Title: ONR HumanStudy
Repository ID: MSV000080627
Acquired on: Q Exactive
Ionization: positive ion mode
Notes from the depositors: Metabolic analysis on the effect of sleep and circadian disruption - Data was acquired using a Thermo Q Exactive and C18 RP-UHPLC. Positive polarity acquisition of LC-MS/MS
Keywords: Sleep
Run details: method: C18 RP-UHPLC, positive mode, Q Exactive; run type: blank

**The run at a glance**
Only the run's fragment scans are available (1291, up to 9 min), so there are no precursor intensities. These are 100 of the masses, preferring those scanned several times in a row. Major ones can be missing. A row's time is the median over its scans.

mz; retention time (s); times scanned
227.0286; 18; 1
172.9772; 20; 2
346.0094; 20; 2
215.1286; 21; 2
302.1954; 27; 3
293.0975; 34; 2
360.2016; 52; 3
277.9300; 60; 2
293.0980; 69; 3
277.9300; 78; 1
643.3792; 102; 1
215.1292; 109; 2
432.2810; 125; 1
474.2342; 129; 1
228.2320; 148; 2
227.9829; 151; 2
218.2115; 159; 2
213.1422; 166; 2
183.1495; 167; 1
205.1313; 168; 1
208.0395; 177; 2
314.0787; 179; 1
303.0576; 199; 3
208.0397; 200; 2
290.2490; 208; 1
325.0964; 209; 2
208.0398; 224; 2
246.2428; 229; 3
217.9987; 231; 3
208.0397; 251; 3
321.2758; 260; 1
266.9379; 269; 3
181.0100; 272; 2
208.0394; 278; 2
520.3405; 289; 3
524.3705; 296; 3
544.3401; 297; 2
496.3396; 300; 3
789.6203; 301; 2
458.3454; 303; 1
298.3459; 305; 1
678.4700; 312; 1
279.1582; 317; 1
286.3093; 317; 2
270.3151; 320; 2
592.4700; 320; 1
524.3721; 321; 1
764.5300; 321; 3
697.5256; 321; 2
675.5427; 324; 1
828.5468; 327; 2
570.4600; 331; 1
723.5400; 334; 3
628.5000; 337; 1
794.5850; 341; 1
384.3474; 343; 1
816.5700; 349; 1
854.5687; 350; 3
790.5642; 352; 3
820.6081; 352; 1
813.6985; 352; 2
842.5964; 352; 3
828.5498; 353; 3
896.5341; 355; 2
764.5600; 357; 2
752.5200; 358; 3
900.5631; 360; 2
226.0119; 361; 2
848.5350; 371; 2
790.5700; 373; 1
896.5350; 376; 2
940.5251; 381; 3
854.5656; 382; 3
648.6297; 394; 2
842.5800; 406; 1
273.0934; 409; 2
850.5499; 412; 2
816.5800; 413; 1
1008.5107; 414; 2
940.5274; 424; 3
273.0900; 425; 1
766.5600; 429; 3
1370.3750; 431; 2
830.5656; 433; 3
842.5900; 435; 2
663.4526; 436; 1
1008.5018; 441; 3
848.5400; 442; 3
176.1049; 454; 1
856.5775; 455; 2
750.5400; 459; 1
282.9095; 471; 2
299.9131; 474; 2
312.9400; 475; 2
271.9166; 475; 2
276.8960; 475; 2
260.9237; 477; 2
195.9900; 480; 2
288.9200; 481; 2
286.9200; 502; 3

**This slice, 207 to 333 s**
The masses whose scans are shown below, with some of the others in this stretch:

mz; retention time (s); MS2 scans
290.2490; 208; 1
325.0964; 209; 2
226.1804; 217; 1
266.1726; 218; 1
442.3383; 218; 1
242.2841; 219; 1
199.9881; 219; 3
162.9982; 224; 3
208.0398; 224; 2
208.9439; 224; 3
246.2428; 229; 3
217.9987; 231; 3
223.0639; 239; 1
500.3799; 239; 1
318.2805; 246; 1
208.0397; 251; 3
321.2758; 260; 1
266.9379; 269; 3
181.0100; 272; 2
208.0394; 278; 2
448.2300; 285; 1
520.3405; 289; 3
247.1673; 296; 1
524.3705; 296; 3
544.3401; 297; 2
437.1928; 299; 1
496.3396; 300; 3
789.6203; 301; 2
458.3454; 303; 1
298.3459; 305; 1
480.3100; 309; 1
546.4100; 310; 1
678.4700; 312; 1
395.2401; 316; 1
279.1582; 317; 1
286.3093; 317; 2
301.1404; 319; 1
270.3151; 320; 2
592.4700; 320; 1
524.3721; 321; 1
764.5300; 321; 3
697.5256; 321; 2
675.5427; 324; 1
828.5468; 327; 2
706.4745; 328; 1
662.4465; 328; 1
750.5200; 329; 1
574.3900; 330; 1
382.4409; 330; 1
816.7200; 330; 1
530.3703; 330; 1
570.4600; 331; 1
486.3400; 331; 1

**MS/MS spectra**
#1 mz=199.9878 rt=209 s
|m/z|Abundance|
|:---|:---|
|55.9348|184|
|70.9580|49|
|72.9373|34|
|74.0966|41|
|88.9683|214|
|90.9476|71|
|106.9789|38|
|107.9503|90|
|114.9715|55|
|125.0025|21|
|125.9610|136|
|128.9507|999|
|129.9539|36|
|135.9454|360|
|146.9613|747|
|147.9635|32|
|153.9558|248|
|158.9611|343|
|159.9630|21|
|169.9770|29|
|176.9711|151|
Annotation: Reads as inorganic or metal-containing ion. (p = 0.80)

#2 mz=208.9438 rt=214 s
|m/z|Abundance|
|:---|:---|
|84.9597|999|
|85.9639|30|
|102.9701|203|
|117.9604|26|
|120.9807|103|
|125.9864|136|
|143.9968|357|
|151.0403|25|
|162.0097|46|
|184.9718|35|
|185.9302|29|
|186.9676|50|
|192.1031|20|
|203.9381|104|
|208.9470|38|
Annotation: Reads as inorganic or metal-containing ion. (p = 0.80)

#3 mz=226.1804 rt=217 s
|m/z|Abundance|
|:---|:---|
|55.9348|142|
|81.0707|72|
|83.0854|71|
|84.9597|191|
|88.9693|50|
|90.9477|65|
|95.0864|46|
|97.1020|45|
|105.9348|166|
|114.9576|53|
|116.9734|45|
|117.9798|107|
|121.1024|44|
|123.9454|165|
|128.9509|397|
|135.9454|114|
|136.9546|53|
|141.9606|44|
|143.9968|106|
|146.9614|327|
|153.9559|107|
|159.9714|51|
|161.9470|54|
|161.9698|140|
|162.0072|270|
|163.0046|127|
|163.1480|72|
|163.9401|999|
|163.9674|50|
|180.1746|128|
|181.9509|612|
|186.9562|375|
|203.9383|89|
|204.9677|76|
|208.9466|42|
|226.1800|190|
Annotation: The ion is C13H24NO2+. A better scan would help confirm this. Some main peaks are unassigned, so the spectrum may be mixed.

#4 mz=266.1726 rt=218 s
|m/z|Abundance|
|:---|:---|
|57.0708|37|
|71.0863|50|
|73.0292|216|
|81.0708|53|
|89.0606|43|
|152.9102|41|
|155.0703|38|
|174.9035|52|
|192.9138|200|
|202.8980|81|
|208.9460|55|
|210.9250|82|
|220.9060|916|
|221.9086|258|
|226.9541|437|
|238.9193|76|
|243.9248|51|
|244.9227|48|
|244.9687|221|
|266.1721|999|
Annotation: The ion is C13H25NNaO3+. Another ion of the same compound would help confirm this. Some main peaks are unassigned, so the spectrum may be mixed.

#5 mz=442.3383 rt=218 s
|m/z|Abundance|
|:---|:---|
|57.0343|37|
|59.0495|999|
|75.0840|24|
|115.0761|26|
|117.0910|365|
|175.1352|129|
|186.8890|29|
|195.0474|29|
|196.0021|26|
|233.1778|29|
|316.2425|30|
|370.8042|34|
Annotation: Likely PPG (7), CC(O)COC(C)COC(C)COC(C)COC(C)COC(C)COC(C)CO (C21H44O8, [M+NH4]+). (p = 0.85). Likely class: Organooxygen compounds.
Fragment ions:
- 117.0910 C6H13O2+
- 59.0495 C3H7O+
Ranked candidates for C21H44O8 [M+NH4]+:
- PPG (7), CC(O)COC(C)COC(C)COC(C)COC(C)COC(C)COC(C)CO 0.85
- CC(O)COCC(C)OCC(C)OCC(C)OCC(C)OCC(C)OCC(C)O 0.03
- other 0.12

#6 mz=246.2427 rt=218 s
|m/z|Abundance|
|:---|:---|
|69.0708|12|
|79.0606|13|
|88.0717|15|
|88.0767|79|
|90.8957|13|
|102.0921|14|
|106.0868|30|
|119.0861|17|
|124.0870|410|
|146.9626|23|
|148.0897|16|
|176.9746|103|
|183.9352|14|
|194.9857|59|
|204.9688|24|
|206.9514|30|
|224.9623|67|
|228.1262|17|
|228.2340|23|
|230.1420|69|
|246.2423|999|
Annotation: Best ion formula, uncertain: C14H32NO2+.

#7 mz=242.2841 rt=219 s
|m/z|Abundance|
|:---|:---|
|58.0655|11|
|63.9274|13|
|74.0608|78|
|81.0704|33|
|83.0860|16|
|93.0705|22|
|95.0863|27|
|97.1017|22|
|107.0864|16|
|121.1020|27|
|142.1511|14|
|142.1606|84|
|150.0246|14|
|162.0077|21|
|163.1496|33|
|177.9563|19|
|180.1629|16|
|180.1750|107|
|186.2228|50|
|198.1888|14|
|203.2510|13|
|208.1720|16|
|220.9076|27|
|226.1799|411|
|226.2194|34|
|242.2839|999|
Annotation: The ion is C16H36N+. A better scan would help confirm this.

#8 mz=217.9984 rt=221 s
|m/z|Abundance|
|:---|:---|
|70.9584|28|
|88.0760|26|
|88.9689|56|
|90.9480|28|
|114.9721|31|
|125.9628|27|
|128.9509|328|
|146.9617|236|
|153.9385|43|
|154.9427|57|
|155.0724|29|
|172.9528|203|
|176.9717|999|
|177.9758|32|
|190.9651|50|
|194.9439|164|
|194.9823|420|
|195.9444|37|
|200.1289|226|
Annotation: Reads as inorganic or metal-containing ion. (p = 0.80)

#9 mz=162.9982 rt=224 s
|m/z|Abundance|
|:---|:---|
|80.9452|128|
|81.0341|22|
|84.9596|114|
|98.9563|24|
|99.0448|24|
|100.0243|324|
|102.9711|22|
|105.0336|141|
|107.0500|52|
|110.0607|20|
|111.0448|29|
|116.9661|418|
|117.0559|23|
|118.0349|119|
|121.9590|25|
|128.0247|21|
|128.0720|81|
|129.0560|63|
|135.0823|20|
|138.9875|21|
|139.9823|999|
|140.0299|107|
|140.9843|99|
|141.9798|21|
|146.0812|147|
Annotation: Reads as inorganic or metal-containing ion. A better scan would help confirm this. (p = 0.78)

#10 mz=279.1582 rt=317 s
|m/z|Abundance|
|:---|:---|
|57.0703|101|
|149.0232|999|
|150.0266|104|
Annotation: Tentatively Dibutyl phthalate, CCCCOC(=O)c1ccccc1C(=O)OCCCC or a related isomer (C16H22O4, [M+H]+). (p = 0.55). Likely class: Benzene and substituted derivatives.
Fragment ions:
- 149.0232 C8H5O3+
- 57.0703 C4H9+

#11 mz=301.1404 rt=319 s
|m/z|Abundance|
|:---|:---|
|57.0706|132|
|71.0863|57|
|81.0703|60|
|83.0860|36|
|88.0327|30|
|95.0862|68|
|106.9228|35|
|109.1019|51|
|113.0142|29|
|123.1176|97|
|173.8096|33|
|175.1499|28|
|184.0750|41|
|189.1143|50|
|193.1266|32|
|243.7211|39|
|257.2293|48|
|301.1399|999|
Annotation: Appears at about the same time as scan 10, and the two masses fit one molecule, C16H22O4, as [M+H]+ there and [M+Na]+ here. Going by this scan only: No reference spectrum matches. Formula: undetermined.

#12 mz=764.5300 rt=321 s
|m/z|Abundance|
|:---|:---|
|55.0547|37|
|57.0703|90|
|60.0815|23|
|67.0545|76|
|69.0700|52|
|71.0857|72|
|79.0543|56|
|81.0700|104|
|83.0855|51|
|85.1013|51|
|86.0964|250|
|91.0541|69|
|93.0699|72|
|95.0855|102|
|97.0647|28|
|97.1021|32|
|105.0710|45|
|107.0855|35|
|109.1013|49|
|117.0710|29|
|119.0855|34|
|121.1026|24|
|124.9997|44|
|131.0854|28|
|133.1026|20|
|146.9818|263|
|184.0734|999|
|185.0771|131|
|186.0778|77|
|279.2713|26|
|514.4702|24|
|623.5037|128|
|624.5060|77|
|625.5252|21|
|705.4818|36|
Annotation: Best ion formula, uncertain: C43H75NO8P+. A better scan would help confirm this. (p = 0.66).
Fragment ions:
- 624.5060 C37H71NO4P+
- 623.5037 C41H67O4+
- 184.0734 C5H15NO4P+
- 124.9997 C2H6O4P+
- 109.1013 C8H13+
- 105.0710 C8H9+
- 95.0855 C7H11+
- 93.0699 C7H9+
- 91.0541 C7H7+
- 86.0964 C5H12N+
- 85.1013 C6H13+
- 83.0855 C6H11+
- 81.0700 C6H9+
- 79.0543 C6H7+
- 71.0857 C5H11+
- 69.0700 C5H9+
- 67.0545 C5H7+
- 57.0703 C4H9+

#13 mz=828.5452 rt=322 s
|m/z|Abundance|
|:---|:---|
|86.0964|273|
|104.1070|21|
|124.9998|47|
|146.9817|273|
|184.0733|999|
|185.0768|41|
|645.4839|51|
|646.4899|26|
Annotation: Probably PC 40:9, C48H78NO8P, as [M+H]+. (p = 0.84).
Fragment ions:
- 184.0733 C5H15NO4P+
- 124.9998 C2H6O4P+
- 86.0964 C5H12N+

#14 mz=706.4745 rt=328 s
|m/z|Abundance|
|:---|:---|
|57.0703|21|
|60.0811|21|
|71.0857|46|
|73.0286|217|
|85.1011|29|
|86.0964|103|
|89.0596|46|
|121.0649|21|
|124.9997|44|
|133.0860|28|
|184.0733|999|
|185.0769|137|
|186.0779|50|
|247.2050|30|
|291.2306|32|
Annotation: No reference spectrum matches. Formula: undetermined.

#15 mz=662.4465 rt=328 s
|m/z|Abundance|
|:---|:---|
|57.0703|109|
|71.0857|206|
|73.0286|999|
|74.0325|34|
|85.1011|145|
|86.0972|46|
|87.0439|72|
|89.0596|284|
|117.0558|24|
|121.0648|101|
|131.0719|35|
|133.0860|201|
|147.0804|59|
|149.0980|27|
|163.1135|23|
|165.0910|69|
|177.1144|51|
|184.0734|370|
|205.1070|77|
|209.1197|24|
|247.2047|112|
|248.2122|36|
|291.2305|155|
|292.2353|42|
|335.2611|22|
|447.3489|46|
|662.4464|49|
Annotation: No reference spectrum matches. Formula: undetermined.

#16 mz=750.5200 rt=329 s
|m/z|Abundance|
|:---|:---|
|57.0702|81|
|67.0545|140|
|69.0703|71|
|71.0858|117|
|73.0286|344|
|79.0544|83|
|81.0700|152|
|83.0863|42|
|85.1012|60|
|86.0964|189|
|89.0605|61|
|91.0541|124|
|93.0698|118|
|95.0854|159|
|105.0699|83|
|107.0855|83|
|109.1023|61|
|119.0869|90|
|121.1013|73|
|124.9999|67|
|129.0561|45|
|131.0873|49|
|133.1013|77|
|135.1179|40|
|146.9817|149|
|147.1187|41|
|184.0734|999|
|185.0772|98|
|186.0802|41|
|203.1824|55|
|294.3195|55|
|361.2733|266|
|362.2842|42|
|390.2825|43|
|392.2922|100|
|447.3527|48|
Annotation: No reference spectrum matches. Formula: undetermined.

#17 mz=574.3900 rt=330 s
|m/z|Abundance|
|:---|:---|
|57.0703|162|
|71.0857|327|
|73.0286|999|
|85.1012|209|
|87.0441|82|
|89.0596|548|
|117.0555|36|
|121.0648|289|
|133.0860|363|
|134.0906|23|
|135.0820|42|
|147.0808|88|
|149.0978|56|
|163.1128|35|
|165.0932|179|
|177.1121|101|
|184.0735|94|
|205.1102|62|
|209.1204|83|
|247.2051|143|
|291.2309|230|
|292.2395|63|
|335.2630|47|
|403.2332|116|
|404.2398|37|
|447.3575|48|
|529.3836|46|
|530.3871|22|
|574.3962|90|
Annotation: Tentatively CCCCCCCCCc1ccc(OCCOCCOCCOCCOCCOCCOCCC(=O)O)cc1 or a related isomer (C30H52O9, [M+NH4]+). (p = 0.52).
Fragment ions:
- 574.3962 C30H56NO9+ (precursor)
- 403.2332 C20H35O8+
- 291.2309 C19H31O2+
- 247.2051 C17H27O+
- 177.1121 C8H17O4+
- 149.0978 C10H13O+
- 147.0808 C10H11O+
- 135.0820 C9H11O+
- 133.0860 C6H13O3+
- 121.0648 C8H9O+
- 89.0596 C4H9O2+
- 87.0441 C4H7O2+
- 85.1012 C6H13+
- 73.0286 C3H5O2+
- 71.0857 C5H11+
- 57.0703 C4H9+
Ranked candidates for C30H52O9 [M+NH4]+:
- CCCCCCCCCc1ccc(OCCOCCOCCOCCOCCOCCOCCC(=O)O)cc1 0.21
- CCCCCCCCCc1ccc(OCCOCCOCCOCCOCCOCCOCCOC=O)cc1 (in silico) 0.05
- other 0.74

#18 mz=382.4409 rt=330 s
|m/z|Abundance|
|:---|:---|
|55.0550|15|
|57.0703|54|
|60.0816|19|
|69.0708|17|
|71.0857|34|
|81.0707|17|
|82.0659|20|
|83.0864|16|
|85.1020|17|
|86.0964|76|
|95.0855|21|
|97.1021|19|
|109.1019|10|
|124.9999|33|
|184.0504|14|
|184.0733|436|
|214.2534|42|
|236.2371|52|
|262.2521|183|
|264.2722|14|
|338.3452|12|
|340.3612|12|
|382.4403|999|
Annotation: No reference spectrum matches. Formula: undetermined.

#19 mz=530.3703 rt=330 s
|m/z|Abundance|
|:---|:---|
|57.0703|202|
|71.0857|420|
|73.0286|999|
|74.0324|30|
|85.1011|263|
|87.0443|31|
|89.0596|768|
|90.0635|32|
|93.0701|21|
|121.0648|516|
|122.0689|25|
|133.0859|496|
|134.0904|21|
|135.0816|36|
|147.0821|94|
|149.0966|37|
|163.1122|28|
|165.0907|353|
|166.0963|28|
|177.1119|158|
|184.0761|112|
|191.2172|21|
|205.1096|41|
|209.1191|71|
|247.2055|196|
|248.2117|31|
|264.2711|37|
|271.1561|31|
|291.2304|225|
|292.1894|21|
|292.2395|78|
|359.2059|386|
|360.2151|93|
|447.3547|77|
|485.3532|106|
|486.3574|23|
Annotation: Tentatively CCCCCCCCc1ccc(OCCOCCOCCOCCOCCOCCOCC=O)cc1 or a related isomer (C28H48O8, [M+NH4]+). (p = 0.51).
Fragment ions:
- 359.2059 C18H31O7+
- 291.2304 C19H31O2+
- 247.2055 C17H27O+
- 184.0761 C12H10NO+
- 165.0907 C10H13O2+
- 147.0821 C10H11O+
- 121.0648 C8H9O+
- 85.1011 C6H13+
- 73.0286 C3H5O2+
- 71.0857 C5H11+
- 57.0703 C4H9+

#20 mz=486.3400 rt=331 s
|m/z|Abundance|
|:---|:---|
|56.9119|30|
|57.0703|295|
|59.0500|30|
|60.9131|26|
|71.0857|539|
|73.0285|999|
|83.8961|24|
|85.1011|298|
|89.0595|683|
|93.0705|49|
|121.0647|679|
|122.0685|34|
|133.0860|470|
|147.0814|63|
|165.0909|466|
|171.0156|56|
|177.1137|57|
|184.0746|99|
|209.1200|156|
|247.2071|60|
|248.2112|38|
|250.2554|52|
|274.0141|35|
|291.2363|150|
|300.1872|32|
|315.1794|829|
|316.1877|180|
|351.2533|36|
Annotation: Ion C26H48NO7+, likely [M+NH4]+ of C26H44O7; structure open. (p = 0.80).
Fragment ions:
- 315.1794 C16H27O6+
- 250.2554 C17H32N+
- 247.2071 C17H27O+
- 165.0909 C10H13O2+
- 147.0814 C10H11O+
- 121.0647 C8H9O+
- 93.0705 C7H9+
- 85.1011 C6H13+
- 73.0285 C3H5O2+
- 71.0857 C5H11+
- 57.0703 C4H9+

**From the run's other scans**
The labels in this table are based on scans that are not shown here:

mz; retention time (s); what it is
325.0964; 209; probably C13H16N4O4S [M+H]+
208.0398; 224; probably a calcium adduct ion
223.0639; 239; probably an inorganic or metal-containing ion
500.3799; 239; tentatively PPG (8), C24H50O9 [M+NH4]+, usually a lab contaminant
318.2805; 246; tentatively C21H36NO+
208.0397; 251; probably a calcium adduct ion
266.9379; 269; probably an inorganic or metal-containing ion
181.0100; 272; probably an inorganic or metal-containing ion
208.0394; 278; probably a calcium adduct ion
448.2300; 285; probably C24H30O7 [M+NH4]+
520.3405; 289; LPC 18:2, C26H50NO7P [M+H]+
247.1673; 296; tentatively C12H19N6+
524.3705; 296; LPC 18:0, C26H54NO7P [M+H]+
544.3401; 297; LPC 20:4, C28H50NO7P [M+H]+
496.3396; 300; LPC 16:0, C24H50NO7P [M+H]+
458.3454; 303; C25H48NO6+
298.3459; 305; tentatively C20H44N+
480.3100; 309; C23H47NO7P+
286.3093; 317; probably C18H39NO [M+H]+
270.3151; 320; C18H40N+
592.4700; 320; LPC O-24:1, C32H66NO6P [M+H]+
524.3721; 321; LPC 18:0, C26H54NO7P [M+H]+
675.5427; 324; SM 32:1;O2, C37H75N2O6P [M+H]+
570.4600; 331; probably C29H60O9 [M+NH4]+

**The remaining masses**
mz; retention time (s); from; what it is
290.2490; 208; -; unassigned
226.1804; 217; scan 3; probably C13H24NO2+ (the spectrum may be mixed)
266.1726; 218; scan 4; probably C13H25NNaO3+ (the spectrum may be mixed)
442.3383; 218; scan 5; likely PPG (7), C21H44O8 [M+NH4]+, usually a lab contaminant
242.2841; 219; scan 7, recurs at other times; probably C16H36N+ (perhaps background, or a peak's tail)
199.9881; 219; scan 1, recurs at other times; probably an inorganic or metal-containing ion (perhaps background, or a peak's tail)
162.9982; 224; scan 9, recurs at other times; probably an inorganic or metal-containing ion (perhaps background, or a peak's tail)
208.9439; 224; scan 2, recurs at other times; probably an inorganic or metal-containing ion (perhaps background, or a peak's tail)
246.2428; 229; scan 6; tentatively C14H32NO2+
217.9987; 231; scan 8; probably an inorganic or metal-containing ion
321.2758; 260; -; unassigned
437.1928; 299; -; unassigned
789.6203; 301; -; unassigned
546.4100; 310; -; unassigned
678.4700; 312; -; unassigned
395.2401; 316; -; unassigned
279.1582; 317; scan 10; tentatively Dibutyl phthalate or an isomer, C16H22O4 [M+H]+, usually a lab contaminant
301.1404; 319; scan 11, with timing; probably [M+Na]+ of the molecule that gives 279.1582 (tentatively Dibutyl phthalate or an isomer), usually a lab contaminant
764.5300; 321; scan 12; tentatively C43H75NO8P+
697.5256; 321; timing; probably [M+Na]+ of the molecule that gives 675.5427 (SM 32:1;O2)
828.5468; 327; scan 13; likely PC 40:9, C48H78NO8P [M+H]+
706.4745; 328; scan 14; unassigned
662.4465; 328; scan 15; unassigned
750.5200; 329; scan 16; unassigned
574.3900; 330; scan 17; tentatively CCCCCCCCCc1ccc(OCCOCCOCCOCCOCCOCCOCCC(=O)O)cc1 or an isomer, C30H52O9 [M+NH4]+, usually a lab contaminant
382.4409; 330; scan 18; unassigned
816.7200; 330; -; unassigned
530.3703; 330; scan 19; tentatively CCCCCCCCc1ccc(OCCOCCOCCOCCOCCOCCOCC=O)cc1 or an isomer, C28H48O8 [M+NH4]+, usually a lab contaminant
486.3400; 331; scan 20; probably C26H44O7 [M+NH4]+

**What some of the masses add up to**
- At 317 s, 2 masses probably come from one molecule, tentatively Dibutyl phthalate or an isomer (C16H22O4), usually a lab contaminant: 279.1582 [M+H]+ and 301.1404 [M+Na]+.
- At 324 s, 2 masses probably come from one molecule, SM 32:1;O2 (C37H75N2O6P): 675.5427 [M+H]+ and 697.5256 [M+Na]+.